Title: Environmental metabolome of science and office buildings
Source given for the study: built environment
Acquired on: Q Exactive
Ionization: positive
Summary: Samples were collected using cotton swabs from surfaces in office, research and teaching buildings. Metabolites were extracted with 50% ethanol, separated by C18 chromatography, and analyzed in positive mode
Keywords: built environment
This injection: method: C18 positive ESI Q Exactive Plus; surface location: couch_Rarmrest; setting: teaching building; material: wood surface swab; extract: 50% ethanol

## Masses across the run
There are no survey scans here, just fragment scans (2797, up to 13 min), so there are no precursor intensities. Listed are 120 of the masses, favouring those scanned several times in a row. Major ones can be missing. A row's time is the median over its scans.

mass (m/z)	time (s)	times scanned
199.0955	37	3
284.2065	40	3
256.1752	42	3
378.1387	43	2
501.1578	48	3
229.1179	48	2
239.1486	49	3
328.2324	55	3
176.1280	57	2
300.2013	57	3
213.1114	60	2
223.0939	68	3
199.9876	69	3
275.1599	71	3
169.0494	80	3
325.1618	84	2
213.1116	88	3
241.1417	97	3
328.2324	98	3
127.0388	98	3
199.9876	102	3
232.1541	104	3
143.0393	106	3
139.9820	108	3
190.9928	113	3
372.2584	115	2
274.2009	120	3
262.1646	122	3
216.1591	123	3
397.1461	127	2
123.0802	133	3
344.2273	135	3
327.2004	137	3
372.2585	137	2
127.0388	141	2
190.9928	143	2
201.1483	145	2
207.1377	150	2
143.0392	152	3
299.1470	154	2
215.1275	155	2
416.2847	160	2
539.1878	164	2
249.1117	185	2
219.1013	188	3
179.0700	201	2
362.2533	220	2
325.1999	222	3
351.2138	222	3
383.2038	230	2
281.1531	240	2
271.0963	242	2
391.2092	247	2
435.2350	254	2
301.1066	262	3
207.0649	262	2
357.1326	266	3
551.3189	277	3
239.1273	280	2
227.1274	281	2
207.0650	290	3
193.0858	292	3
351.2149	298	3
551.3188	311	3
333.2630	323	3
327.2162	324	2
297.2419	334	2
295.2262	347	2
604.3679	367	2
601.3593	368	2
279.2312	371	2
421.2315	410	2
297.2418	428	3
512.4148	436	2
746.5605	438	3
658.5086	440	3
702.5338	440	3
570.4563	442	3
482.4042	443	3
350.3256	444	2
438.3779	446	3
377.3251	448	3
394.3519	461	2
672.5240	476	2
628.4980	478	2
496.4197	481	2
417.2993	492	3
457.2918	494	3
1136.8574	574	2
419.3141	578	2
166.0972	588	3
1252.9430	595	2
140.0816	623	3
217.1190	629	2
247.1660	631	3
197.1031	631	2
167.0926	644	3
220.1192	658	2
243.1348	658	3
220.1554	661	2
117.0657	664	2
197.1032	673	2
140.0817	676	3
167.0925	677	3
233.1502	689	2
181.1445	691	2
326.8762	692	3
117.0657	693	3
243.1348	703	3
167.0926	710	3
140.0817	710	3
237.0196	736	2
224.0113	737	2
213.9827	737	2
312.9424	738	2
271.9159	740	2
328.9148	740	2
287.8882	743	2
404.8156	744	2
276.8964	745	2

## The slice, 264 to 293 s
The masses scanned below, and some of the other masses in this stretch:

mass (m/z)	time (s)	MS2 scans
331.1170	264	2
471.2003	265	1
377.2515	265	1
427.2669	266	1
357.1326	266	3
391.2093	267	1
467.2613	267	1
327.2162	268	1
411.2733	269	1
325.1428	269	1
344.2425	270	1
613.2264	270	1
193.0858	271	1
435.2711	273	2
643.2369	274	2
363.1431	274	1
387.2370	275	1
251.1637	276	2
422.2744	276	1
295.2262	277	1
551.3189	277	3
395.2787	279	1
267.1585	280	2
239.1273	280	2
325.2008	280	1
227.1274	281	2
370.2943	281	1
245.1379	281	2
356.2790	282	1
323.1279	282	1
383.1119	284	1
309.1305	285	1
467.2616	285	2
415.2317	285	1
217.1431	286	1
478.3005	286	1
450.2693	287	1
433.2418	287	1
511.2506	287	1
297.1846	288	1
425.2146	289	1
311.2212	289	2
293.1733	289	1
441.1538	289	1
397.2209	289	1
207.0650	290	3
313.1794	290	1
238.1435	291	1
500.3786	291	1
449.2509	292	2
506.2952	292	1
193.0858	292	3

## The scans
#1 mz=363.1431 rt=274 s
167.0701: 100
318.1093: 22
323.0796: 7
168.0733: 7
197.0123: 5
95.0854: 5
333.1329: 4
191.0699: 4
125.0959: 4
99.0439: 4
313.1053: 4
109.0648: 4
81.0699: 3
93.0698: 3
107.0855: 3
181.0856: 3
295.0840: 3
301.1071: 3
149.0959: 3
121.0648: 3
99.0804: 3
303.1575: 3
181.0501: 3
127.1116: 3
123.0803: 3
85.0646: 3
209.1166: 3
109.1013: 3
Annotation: Likely formula C19H22O7 ([M+H]+, ion C19H23O7+). Estimated probability 0.95.
Fragment ions: 333.1329 = C18H21O6+ | 318.1093 = C17H18O6+• | 167.0701 = C9H11O3+ | 95.0854 = C7H11+

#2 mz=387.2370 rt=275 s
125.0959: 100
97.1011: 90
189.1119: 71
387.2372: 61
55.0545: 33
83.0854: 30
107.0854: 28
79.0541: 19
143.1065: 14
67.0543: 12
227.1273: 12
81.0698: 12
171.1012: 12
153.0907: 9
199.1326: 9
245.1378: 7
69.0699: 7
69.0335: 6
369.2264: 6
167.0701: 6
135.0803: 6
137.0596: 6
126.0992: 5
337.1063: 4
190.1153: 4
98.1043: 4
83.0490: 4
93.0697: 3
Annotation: Ion formula C20H35O7+; adduct and structure open. Estimated probability 1.00.
Fragment ions: 387.2372 = C20H35O7+ precursor | 369.2264 = C20H33O6+ | 245.1378 = C12H21O5+ | 227.1273 = C12H19O4+ | 199.1326 = C11H19O3+ | 189.1119 = C9H17O4+ | 171.1012 = C9H15O3+ | 167.0701 = C9H11O3+ | 153.0907 = C9H13O2+ | 143.1065 = C8H15O2+ | 137.0596 = C8H9O2+ | 135.0803 = C9H11O+ | 125.0959 = C8H13O+ | 107.0854 = C8H11+ | 97.1011 = C7H13+ | 83.0854 = C6H11+ | 81.0698 = C6H9+ | 79.0541 = C6H7+ | 69.0699 = C5H9+ | 69.0335 = C4H5O+ | 67.0543 = C5H7+ | 55.0545 = C4H7+

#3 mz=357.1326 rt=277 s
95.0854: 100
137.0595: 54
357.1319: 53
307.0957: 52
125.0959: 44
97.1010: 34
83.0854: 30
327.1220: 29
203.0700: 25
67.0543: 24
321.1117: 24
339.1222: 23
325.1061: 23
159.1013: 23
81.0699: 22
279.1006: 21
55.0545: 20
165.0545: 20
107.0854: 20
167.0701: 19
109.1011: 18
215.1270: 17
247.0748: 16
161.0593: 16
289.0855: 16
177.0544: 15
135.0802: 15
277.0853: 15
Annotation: Ion formula C20H21O6+; adduct and structure open. Estimated probability 1.00.
Fragment ions: 357.1319 = C20H21O6+ precursor | 339.1222 = C20H19O5+ | 327.1220 = C19H19O5+ | 325.1061 = C19H17O5+ | 321.1117 = C20H17O4+ | 307.0957 = C19H15O4+ | 289.0855 = C19H13O3+ | 279.1006 = C18H15O3+ | 277.0853 = C18H13O3+ | 247.0748 = C17H11O2+ | 203.0700 = C12H11O3+ | 177.0544 = C10H9O3+ | 167.0701 = C9H11O3+ | 165.0545 = C9H9O3+ | 161.0593 = C10H9O2+ | 159.1013 = C8H15O3+ | 137.0595 = C8H9O2+ | 135.0802 = C9H11O+ | 125.0959 = C8H13O+ | 109.1011 = C8H13+ | 107.0854 = C8H11+ | 97.1010 = C7H13+ | 95.0854 = C7H11+ | 83.0854 = C6H11+ | 81.0699 = C6H9+ | 67.0543 = C5H7+ | 55.0545 = C4H7+

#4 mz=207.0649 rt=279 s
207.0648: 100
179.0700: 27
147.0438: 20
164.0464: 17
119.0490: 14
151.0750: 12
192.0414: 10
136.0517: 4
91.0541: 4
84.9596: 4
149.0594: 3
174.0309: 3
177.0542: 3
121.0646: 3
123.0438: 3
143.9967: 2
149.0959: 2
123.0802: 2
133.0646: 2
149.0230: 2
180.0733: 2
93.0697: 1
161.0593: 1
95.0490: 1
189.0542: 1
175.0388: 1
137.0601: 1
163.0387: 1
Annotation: Likely formula C11H10O4 ([M+H]+, ion C11H11O4+). Estimated probability 0.97.
Fragment ions: 207.0648 = C11H11O4+ precursor | 192.0414 = C10H8O4+• | 179.0700 = C10H11O3+ | 177.0542 = C10H9O3+ | 174.0309 = C10H6O3+• | 164.0464 = C9H8O3+• | 161.0593 = C10H9O2+ | 151.0750 = C9H11O2+ | 149.0594 = C9H9O2+ | 149.0230 = C8H5O3+ | 147.0438 = C9H7O2+ | 136.0517 = C8H8O2+• | 133.0646 = C9H9O+ | 123.0802 = C8H11O+ | 123.0438 = C7H7O2+ | 121.0646 = C8H9O+ | 119.0490 = C8H7O+ | 95.0490 = C6H7O+ | 93.0697 = C7H9+ | 91.0541 = C7H7+

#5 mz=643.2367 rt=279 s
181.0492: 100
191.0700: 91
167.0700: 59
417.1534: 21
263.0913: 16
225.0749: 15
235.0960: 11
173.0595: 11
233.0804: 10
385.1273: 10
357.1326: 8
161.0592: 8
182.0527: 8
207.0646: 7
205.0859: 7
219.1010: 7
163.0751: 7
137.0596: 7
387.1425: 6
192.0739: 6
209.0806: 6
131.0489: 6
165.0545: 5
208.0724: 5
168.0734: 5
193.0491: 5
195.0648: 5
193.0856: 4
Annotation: Level 2: HDPP-syringaresinol | C33H38O13 | [M+H]+ | COc1cc(C(=O)C(CO)Oc2c(OC)cc(C3OCC4C(c5cc(OC)c(O)c(OC)c5)OCC34)cc2OC)cc(OC)c1O.
Fragment ions: 417.1534 = C22H25O8+ | 385.1273 = C21H21O7+ | 357.1326 = C20H21O6+ | 263.0913 = C14H15O5+ | 235.0960 = C13H15O4+ | 233.0804 = C13H13O4+ | 225.0749 = C11H13O5+ | 219.1010 = C13H15O3+ | 209.0806 = C11H13O4+ | 207.0646 = C11H11O4+ | 205.0859 = C12H13O3+ | 195.0648 = C10H11O4+ | 193.0856 = C11H13O3+ | 191.0700 = C11H11O3+ | 181.0492 = C9H9O4+ | 173.0595 = C11H9O2+ | 167.0700 = C9H11O3+ | 165.0545 = C9H9O3+ | 163.0751 = C10H11O2+ | 161.0592 = C10H9O2+ | 137.0596 = C8H9O2+ | 131.0489 = C9H7O+

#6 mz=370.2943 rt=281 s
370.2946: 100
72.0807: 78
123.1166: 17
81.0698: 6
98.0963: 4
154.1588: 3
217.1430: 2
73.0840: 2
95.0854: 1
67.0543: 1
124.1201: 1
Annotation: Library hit: Methyl 1,2,2,6,6-pentamethyl-4-piperidinyl sebacate; C21H39NO4; [M+H]+; O=C(CCCCCCCCC(=O)OC1CC(C)(C)N(C)C(C)(C)C1)OC.
Fragment ions: 370.2946 = C21H40NO4+ precursor | 154.1588 = C10H20N+ | 123.1166 = C9H15+ | 98.0963 = C6H12N+ | 95.0854 = C7H11+ | 81.0698 = C6H9+ | 72.0807 = C4H10N+ | 67.0543 = C5H7+

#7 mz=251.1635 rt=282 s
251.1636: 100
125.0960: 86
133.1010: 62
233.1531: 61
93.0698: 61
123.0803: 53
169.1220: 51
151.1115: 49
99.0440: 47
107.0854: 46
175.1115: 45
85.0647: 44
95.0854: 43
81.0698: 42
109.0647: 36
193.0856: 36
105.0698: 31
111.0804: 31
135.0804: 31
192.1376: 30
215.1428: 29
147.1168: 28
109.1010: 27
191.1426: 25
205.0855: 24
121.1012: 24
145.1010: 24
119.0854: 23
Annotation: Ion formula C15H23O3+; adduct and structure open. Estimated probability 1.00.
Fragment ions: 251.1636 = C15H23O3+ precursor | 233.1531 = C15H21O2+ | 215.1428 = C15H19O+ | 193.0856 = C11H13O3+ | 191.1426 = C13H19O+ | 175.1115 = C12H15O+ | 169.1220 = C10H17O2+ | 151.1115 = C10H15O+ | 147.1168 = C11H15+ | 145.1010 = C11H13+ | 135.0804 = C9H11O+ | 133.1010 = C10H13+ | 125.0960 = C8H13O+ | 123.0803 = C8H11O+ | 121.1012 = C9H13+ | 119.0854 = C9H11+ | 111.0804 = C7H11O+ | 109.1010 = C8H13+ | 109.0647 = C7H9O+ | 107.0854 = C8H11+ | 105.0698 = C8H9+ | 99.0440 = C5H7O2+ | 95.0854 = C7H11+ | 93.0698 = C7H9+ | 85.0647 = C5H9O+ | 81.0698 = C6H9+

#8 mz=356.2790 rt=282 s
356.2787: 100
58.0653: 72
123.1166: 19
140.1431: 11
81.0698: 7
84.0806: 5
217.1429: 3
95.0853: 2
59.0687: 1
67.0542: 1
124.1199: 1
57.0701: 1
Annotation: Ion formula C20H38NO4+; adduct and structure open. Estimated probability 1.00. Likely class: Fatty Acyls.
Fragment ions: 356.2787 = C20H38NO4+ precursor | 140.1431 = C9H18N+ | 123.1166 = C9H15+ | 84.0806 = C5H10N+ | 81.0698 = C6H9+ | 58.0653 = C3H8N+

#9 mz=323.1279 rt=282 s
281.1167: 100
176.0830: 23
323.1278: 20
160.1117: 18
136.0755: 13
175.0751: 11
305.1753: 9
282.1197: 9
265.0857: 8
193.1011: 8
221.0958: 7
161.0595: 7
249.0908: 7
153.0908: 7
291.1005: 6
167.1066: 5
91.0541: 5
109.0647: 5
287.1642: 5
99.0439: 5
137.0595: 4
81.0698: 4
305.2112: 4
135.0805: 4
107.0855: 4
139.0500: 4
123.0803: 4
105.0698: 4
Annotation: Ion formula C20H19O4+; adduct and structure open. Estimated probability 0.99.
Fragment ions: 323.1278 = C20H19O4+ precursor | 291.1005 = C19H15O3+ | 281.1167 = C18H17O3+ | 265.0857 = C17H13O3+ | 249.0908 = C17H13O2+ | 221.0958 = C16H13O+ | 193.1011 = C15H13+ | 176.0830 = C11H12O2+• | 175.0751 = C11H11O2+ | 161.0595 = C10H9O2+ | 153.0908 = C9H13O2+ | 137.0595 = C8H9O2+ | 135.0805 = C9H11O+ | 123.0803 = C8H11O+ | 109.0647 = C7H9O+ | 107.0855 = C8H11+ | 105.0698 = C8H9+ | 99.0439 = C5H7O2+ | 91.0541 = C7H7+ | 81.0698 = C6H9+

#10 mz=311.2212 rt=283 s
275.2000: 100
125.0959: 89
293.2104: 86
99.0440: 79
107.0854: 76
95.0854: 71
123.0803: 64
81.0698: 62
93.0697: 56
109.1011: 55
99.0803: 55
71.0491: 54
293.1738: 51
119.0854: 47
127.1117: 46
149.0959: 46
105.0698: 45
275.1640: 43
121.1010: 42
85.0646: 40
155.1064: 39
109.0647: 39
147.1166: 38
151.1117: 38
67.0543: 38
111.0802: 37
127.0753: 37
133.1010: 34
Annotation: Ion formula C18H31O4+; adduct and structure open. Estimated probability 1.00.
Fragment ions: 293.2104 = C18H29O3+ | 275.2000 = C18H27O2+ | 155.1064 = C9H15O2+ | 151.1117 = C10H15O+ | 149.0959 = C10H13O+ | 147.1166 = C11H15+ | 133.1010 = C10H13+ | 127.1117 = C8H15O+ | 127.0753 = C7H11O2+ | 125.0959 = C8H13O+ | 123.0803 = C8H11O+ | 121.1010 = C9H13+ | 119.0854 = C9H11+ | 111.0802 = C7H11O+ | 109.1011 = C8H13+ | 109.0647 = C7H9O+ | 107.0854 = C8H11+ | 105.0698 = C8H9+ | 99.0803 = C6H11O+ | 99.0440 = C5H7O2+ | 95.0854 = C7H11+ | 93.0697 = C7H9+ | 85.0646 = C5H9O+ | 81.0698 = C6H9+ | 71.0491 = C4H7O+ | 67.0543 = C5H7+

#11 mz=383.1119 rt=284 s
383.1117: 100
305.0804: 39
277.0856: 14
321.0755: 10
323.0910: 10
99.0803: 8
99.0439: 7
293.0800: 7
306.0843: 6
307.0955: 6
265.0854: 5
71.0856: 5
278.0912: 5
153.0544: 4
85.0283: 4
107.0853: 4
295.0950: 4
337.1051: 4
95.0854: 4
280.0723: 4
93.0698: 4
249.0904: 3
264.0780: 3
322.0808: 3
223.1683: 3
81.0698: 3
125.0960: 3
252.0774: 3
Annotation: Ion formula C21H19O7+; adduct and structure open. Estimated probability 1.00.
Fragment ions: 383.1117 = C21H19O7+ precursor | 323.0910 = C19H15O5+ | 321.0755 = C19H13O5+ | 307.0955 = C19H15O4+ | 305.0804 = C19H13O4+ | 295.0950 = C18H15O4+ | 293.0800 = C18H13O4+ | 277.0856 = C18H13O3+ | 265.0854 = C17H13O3+ | 249.0904 = C17H13O2+ | 153.0544 = C8H9O3+ | 107.0853 = C8H11+ | 99.0803 = C6H11O+ | 99.0439 = C5H7O2+ | 95.0854 = C7H11+ | 93.0698 = C7H9+ | 85.0283 = C4H5O2+ | 81.0698 = C6H9+ | 71.0856 = C5H11+

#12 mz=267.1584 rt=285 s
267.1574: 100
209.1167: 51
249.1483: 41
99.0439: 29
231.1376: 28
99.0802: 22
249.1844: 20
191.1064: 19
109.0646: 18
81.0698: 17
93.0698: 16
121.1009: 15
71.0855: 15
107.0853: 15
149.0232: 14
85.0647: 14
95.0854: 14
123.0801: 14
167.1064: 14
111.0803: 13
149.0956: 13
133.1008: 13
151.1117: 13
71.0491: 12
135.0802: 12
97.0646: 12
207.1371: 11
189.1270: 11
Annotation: Ion formula C15H23O4+; adduct and structure open. Estimated probability 1.00.
Fragment ions: 267.1574 = C15H23O4+ precursor | 249.1483 = C15H21O3+ | 231.1376 = C15H19O2+ | 209.1167 = C12H17O3+ | 207.1371 = C13H19O2+ | 191.1064 = C12H15O2+ | 189.1270 = C13H17O+ | 167.1064 = C10H15O2+ | 151.1117 = C10H15O+ | 149.0956 = C10H13O+ | 135.0802 = C9H11O+ | 133.1008 = C10H13+ | 123.0801 = C8H11O+ | 121.1009 = C9H13+ | 111.0803 = C7H11O+ | 109.0646 = C7H9O+ | 107.0853 = C8H11+ | 99.0802 = C6H11O+ | 99.0439 = C5H7O2+ | 97.0646 = C6H9O+ | 95.0854 = C7H11+ | 93.0698 = C7H9+ | 85.0647 = C5H9O+ | 81.0698 = C6H9+ | 71.0855 = C5H11+ | 71.0491 = C4H7O+

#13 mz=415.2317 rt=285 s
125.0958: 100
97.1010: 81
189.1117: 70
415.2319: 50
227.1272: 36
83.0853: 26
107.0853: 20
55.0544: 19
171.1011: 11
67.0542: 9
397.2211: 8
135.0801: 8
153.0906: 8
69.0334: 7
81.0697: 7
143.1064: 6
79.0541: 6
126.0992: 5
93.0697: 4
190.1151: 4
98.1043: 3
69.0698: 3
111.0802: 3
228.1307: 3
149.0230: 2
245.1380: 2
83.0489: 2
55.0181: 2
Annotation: Ion formula C21H35O8+; adduct and structure open. Estimated probability 0.94.
Fragment ions: 415.2319 = C21H35O8+ precursor | 397.2211 = C21H33O7+ | 227.1272 = C12H19O4+ | 189.1117 = C9H17O4+ | 171.1011 = C9H15O3+ | 153.0906 = C9H13O2+ | 143.1064 = C8H15O2+ | 135.0801 = C9H11O+ | 125.0958 = C8H13O+ | 107.0853 = C8H11+ | 97.1010 = C7H13+ | 93.0697 = C7H9+ | 83.0853 = C6H11+ | 81.0697 = C6H9+ | 79.0541 = C6H7+ | 69.0334 = C4H5O+ | 67.0542 = C5H7+ | 55.0544 = C4H7+

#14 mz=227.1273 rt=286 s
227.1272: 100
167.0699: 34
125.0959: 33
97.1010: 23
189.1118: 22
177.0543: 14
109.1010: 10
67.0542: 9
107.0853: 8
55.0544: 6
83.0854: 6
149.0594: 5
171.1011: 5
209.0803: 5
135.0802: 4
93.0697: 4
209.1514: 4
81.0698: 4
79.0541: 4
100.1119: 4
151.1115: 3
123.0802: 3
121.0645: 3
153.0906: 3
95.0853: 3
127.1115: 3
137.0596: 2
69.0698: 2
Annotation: Ion formula C12H19O4+; adduct and structure open. Possibly formed in the source. Estimated probability 0.99.
Fragment ions: 227.1272 = C12H19O4+ precursor | 189.1118 = C9H17O4+ | 171.1011 = C9H15O3+ | 167.0699 = C9H11O3+ | 153.0906 = C9H13O2+ | 151.1115 = C10H15O+ | 149.0594 = C9H9O2+ | 137.0596 = C8H9O2+ | 135.0802 = C9H11O+ | 127.1115 = C8H15O+ | 125.0959 = C8H13O+ | 123.0802 = C8H11O+ | 121.0645 = C8H9O+ | 109.1010 = C8H13+ | 107.0853 = C8H11+ | 97.1010 = C7H13+ | 95.0853 = C7H11+ | 93.0697 = C7H9+ | 83.0854 = C6H11+ | 81.0698 = C6H9+ | 79.0541 = C6H7+ | 69.0698 = C5H9+ | 67.0542 = C5H7+ | 55.0544 = C4H7+

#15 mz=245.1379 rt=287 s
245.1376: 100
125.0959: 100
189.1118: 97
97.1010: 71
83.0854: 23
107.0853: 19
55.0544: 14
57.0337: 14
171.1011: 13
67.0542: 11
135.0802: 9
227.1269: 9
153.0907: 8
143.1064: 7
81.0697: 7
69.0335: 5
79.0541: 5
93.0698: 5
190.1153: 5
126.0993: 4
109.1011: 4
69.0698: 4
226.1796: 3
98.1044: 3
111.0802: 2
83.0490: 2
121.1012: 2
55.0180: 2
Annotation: Ion formula C12H21O5+; adduct and structure open. Estimated probability 1.00.
Fragment ions: 245.1376 = C12H21O5+ precursor | 227.1269 = C12H19O4+ | 189.1118 = C9H17O4+ | 171.1011 = C9H15O3+ | 153.0907 = C9H13O2+ | 143.1064 = C8H15O2+ | 135.0802 = C9H11O+ | 125.0959 = C8H13O+ | 109.1011 = C8H13+ | 107.0853 = C8H11+ | 97.1010 = C7H13+ | 93.0698 = C7H9+ | 83.0854 = C6H11+ | 81.0697 = C6H9+ | 79.0541 = C6H7+ | 69.0335 = C4H5O+ | 67.0542 = C5H7+ | 57.0337 = C3H5O+ | 55.0544 = C4H7+

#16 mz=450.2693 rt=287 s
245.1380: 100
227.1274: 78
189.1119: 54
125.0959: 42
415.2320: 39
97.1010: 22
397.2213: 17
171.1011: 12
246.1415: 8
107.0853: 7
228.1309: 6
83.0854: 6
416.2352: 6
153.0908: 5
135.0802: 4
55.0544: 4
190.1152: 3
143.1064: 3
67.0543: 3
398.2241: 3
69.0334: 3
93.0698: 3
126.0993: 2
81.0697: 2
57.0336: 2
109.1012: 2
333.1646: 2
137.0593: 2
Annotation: Ion formula probably C21H40NO9+.
Fragment ions: 415.2320 = C21H35O8+ | 397.2213 = C21H33O7+ | 245.1380 = C12H21O5+ | 227.1274 = C12H19O4+ | 189.1119 = C9H17O4+ | 171.1011 = C9H15O3+ | 153.0908 = C9H13O2+ | 135.0802 = C9H11O+ | 125.0959 = C8H13O+ | 107.0853 = C8H11+ | 97.1010 = C7H13+ | 83.0854 = C6H11+ | 55.0544 = C4H7+

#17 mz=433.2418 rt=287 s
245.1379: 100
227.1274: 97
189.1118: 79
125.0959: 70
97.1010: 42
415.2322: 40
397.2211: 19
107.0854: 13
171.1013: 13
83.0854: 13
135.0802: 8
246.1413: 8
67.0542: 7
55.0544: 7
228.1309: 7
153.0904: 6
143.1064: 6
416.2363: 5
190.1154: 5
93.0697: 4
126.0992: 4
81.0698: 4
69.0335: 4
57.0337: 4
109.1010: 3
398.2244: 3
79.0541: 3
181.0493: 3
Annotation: Ion formula probably C21H37O9+.
Fragment ions: 415.2322 = C21H35O8+ | 397.2211 = C21H33O7+ | 245.1379 = C12H21O5+ | 227.1274 = C12H19O4+ | 189.1118 = C9H17O4+ | 171.1013 = C9H15O3+ | 153.0904 = C9H13O2+ | 143.1064 = C8H15O2+ | 135.0802 = C9H11O+ | 125.0959 = C8H13O+ | 107.0854 = C8H11+ | 97.1010 = C7H13+ | 83.0854 = C6H11+ | 67.0542 = C5H7+ | 55.0544 = C4H7+

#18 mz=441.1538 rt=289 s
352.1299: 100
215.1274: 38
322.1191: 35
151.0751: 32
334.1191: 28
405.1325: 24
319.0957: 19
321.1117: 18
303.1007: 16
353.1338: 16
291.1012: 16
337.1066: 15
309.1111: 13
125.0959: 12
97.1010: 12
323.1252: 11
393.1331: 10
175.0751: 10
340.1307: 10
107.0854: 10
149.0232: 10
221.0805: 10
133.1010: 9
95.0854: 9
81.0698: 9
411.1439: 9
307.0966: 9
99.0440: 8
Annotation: Ion formula probably C24H25O8+. Estimated probability 0.56.
Fragment ions: 411.1439 = C23H23O7+ | 405.1325 = C24H21O6+ | 393.1331 = C23H21O6+ | 352.1299 = C21H20O5+• | 340.1307 = C20H20O5+• | 337.1066 = C20H17O5+ | 334.1191 = C21H18O4+• | 322.1191 = C20H18O4+• | 321.1117 = C20H17O4+ | 319.0957 = C20H15O4+ | 309.1111 = C19H17O4+ | 307.0966 = C19H15O4+ | 303.1007 = C20H15O3+ | 291.1012 = C19H15O3+ | 221.0805 = C12H13O4+ | 175.0751 = C11H11O2+ | 151.0751 = C9H11O2+ | 149.0232 = C8H5O3+ | 133.1010 = C10H13+ | 125.0959 = C8H13O+ | 107.0854 = C8H11+ | 99.0440 = C5H7O2+ | 97.1010 = C7H13+ | 95.0854 = C7H11+ | 81.0698 = C6H9+

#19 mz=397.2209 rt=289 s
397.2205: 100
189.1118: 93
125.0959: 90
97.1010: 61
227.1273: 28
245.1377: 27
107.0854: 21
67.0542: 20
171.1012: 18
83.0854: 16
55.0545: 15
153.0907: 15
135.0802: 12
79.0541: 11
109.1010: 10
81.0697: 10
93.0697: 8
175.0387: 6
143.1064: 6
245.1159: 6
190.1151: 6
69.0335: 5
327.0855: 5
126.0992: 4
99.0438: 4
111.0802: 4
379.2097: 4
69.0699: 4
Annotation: Ion formula probably C21H33O7+. This ion alone may not settle the call. Estimated probability 0.67.
Fragment ions: 397.2205 = C21H33O7+ precursor | 245.1377 = C12H21O5+ | 227.1273 = C12H19O4+ | 189.1118 = C9H17O4+ | 175.0387 = C10H7O3+ | 171.1012 = C9H15O3+ | 153.0907 = C9H13O2+ | 143.1064 = C8H15O2+ | 135.0802 = C9H11O+ | 125.0959 = C8H13O+ | 111.0802 = C7H11O+ | 109.1010 = C8H13+ | 107.0854 = C8H11+ | 99.0438 = C5H7O2+ | 97.1010 = C7H13+ | 93.0697 = C7H9+ | 83.0854 = C6H11+ | 81.0697 = C6H9+ | 79.0541 = C6H7+ | 69.0335 = C4H5O+ | 67.0542 = C5H7+ | 55.0545 = C4H7+

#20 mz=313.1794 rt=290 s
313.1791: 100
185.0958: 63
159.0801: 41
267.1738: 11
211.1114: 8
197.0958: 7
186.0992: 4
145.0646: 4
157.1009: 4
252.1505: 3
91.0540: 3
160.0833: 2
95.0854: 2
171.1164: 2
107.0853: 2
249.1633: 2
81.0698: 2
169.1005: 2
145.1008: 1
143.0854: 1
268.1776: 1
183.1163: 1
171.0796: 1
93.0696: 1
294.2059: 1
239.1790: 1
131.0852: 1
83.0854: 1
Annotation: Ion formula C20H25O3+; adduct and structure open. Estimated probability 1.00. Likely class: Prenol lipids.
Fragment ions: 313.1791 = C20H25O3+ precursor | 267.1738 = C19H23O+ | 211.1114 = C15H15O+ | 197.0958 = C14H13O+ | 185.0958 = C13H13O+ | 159.0801 = C11H11O+ | 157.1009 = C12H13+ | 145.0646 = C10H9O+ | 91.0540 = C7H7+

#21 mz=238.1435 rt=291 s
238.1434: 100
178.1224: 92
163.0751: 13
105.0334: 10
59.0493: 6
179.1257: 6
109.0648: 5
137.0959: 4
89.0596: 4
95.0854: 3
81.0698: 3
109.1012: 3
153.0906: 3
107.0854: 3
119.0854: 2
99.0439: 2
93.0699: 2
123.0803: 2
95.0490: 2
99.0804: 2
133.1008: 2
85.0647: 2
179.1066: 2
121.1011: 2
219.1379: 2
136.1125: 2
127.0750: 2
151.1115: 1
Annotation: Ion formula C13H20NO3+; adduct and structure open. Estimated probability 1.00.
Fragment ions: 238.1434 = C13H20NO3+ precursor | 178.1224 = C11H16NO+ | 163.0751 = C10H11O2+ | 137.0959 = C9H13O+ | 109.0648 = C7H9O+ | 105.0334 = C7H5O+ | 59.0493 = C3H7O+

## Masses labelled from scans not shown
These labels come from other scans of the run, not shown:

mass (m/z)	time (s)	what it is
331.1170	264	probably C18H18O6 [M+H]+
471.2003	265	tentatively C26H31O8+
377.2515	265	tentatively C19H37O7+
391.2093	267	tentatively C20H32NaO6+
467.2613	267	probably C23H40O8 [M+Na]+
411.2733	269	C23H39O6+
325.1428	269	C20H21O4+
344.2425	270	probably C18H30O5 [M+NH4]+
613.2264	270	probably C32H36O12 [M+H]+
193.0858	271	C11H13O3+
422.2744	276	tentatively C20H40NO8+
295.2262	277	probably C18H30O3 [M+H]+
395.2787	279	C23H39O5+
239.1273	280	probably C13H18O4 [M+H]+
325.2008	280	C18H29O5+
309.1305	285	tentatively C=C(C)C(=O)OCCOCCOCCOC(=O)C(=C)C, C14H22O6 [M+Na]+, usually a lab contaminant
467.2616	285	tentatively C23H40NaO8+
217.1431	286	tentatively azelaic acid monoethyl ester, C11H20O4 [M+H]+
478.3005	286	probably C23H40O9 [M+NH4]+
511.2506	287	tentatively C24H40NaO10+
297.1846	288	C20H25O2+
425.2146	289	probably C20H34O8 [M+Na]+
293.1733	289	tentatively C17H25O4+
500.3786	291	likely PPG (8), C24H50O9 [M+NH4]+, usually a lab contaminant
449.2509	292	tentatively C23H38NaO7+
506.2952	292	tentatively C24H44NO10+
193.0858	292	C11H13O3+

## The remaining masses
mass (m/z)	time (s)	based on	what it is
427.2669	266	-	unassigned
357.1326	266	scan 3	C20H21O6+
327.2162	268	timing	probably [M+H]+ of the molecule that gives 344.2425 (C18H30O5)
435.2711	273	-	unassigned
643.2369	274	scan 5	putatively HDPP-syringaresinol, C33H38O13 [M+H]+
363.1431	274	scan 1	probably C19H22O7 [M+H]+
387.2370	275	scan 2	C20H35O7+
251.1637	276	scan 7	C15H23O3+
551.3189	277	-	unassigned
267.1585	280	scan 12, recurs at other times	C15H23O4+ (perhaps background, or a peak's tail)
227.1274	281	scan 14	C12H19O4+
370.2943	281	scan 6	putatively Methyl 1,2,2,6,6-pentamethyl-4-piperidinyl sebacate, C21H39NO4 [M+H]+, usually a lab contaminant
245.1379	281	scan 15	C12H21O5+
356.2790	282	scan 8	C20H38NO4+
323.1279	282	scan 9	C20H19O4+
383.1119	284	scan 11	C21H19O7+
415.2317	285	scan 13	C21H35O8+
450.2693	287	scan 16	tentatively C21H40NO9+
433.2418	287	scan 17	tentatively C21H37O9+
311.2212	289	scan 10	C18H31O4+
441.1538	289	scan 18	tentatively C24H25O8+
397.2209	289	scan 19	tentatively C21H33O7+
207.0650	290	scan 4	probably C11H10O4 [M+H]+
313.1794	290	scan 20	C20H25O3+
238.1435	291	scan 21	C13H20NO3+

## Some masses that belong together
- At 270 s, 2 masses probably come from one molecule, C18H30O5: 344.2425 [M+NH4]+ and 327.2162 [M+H]+.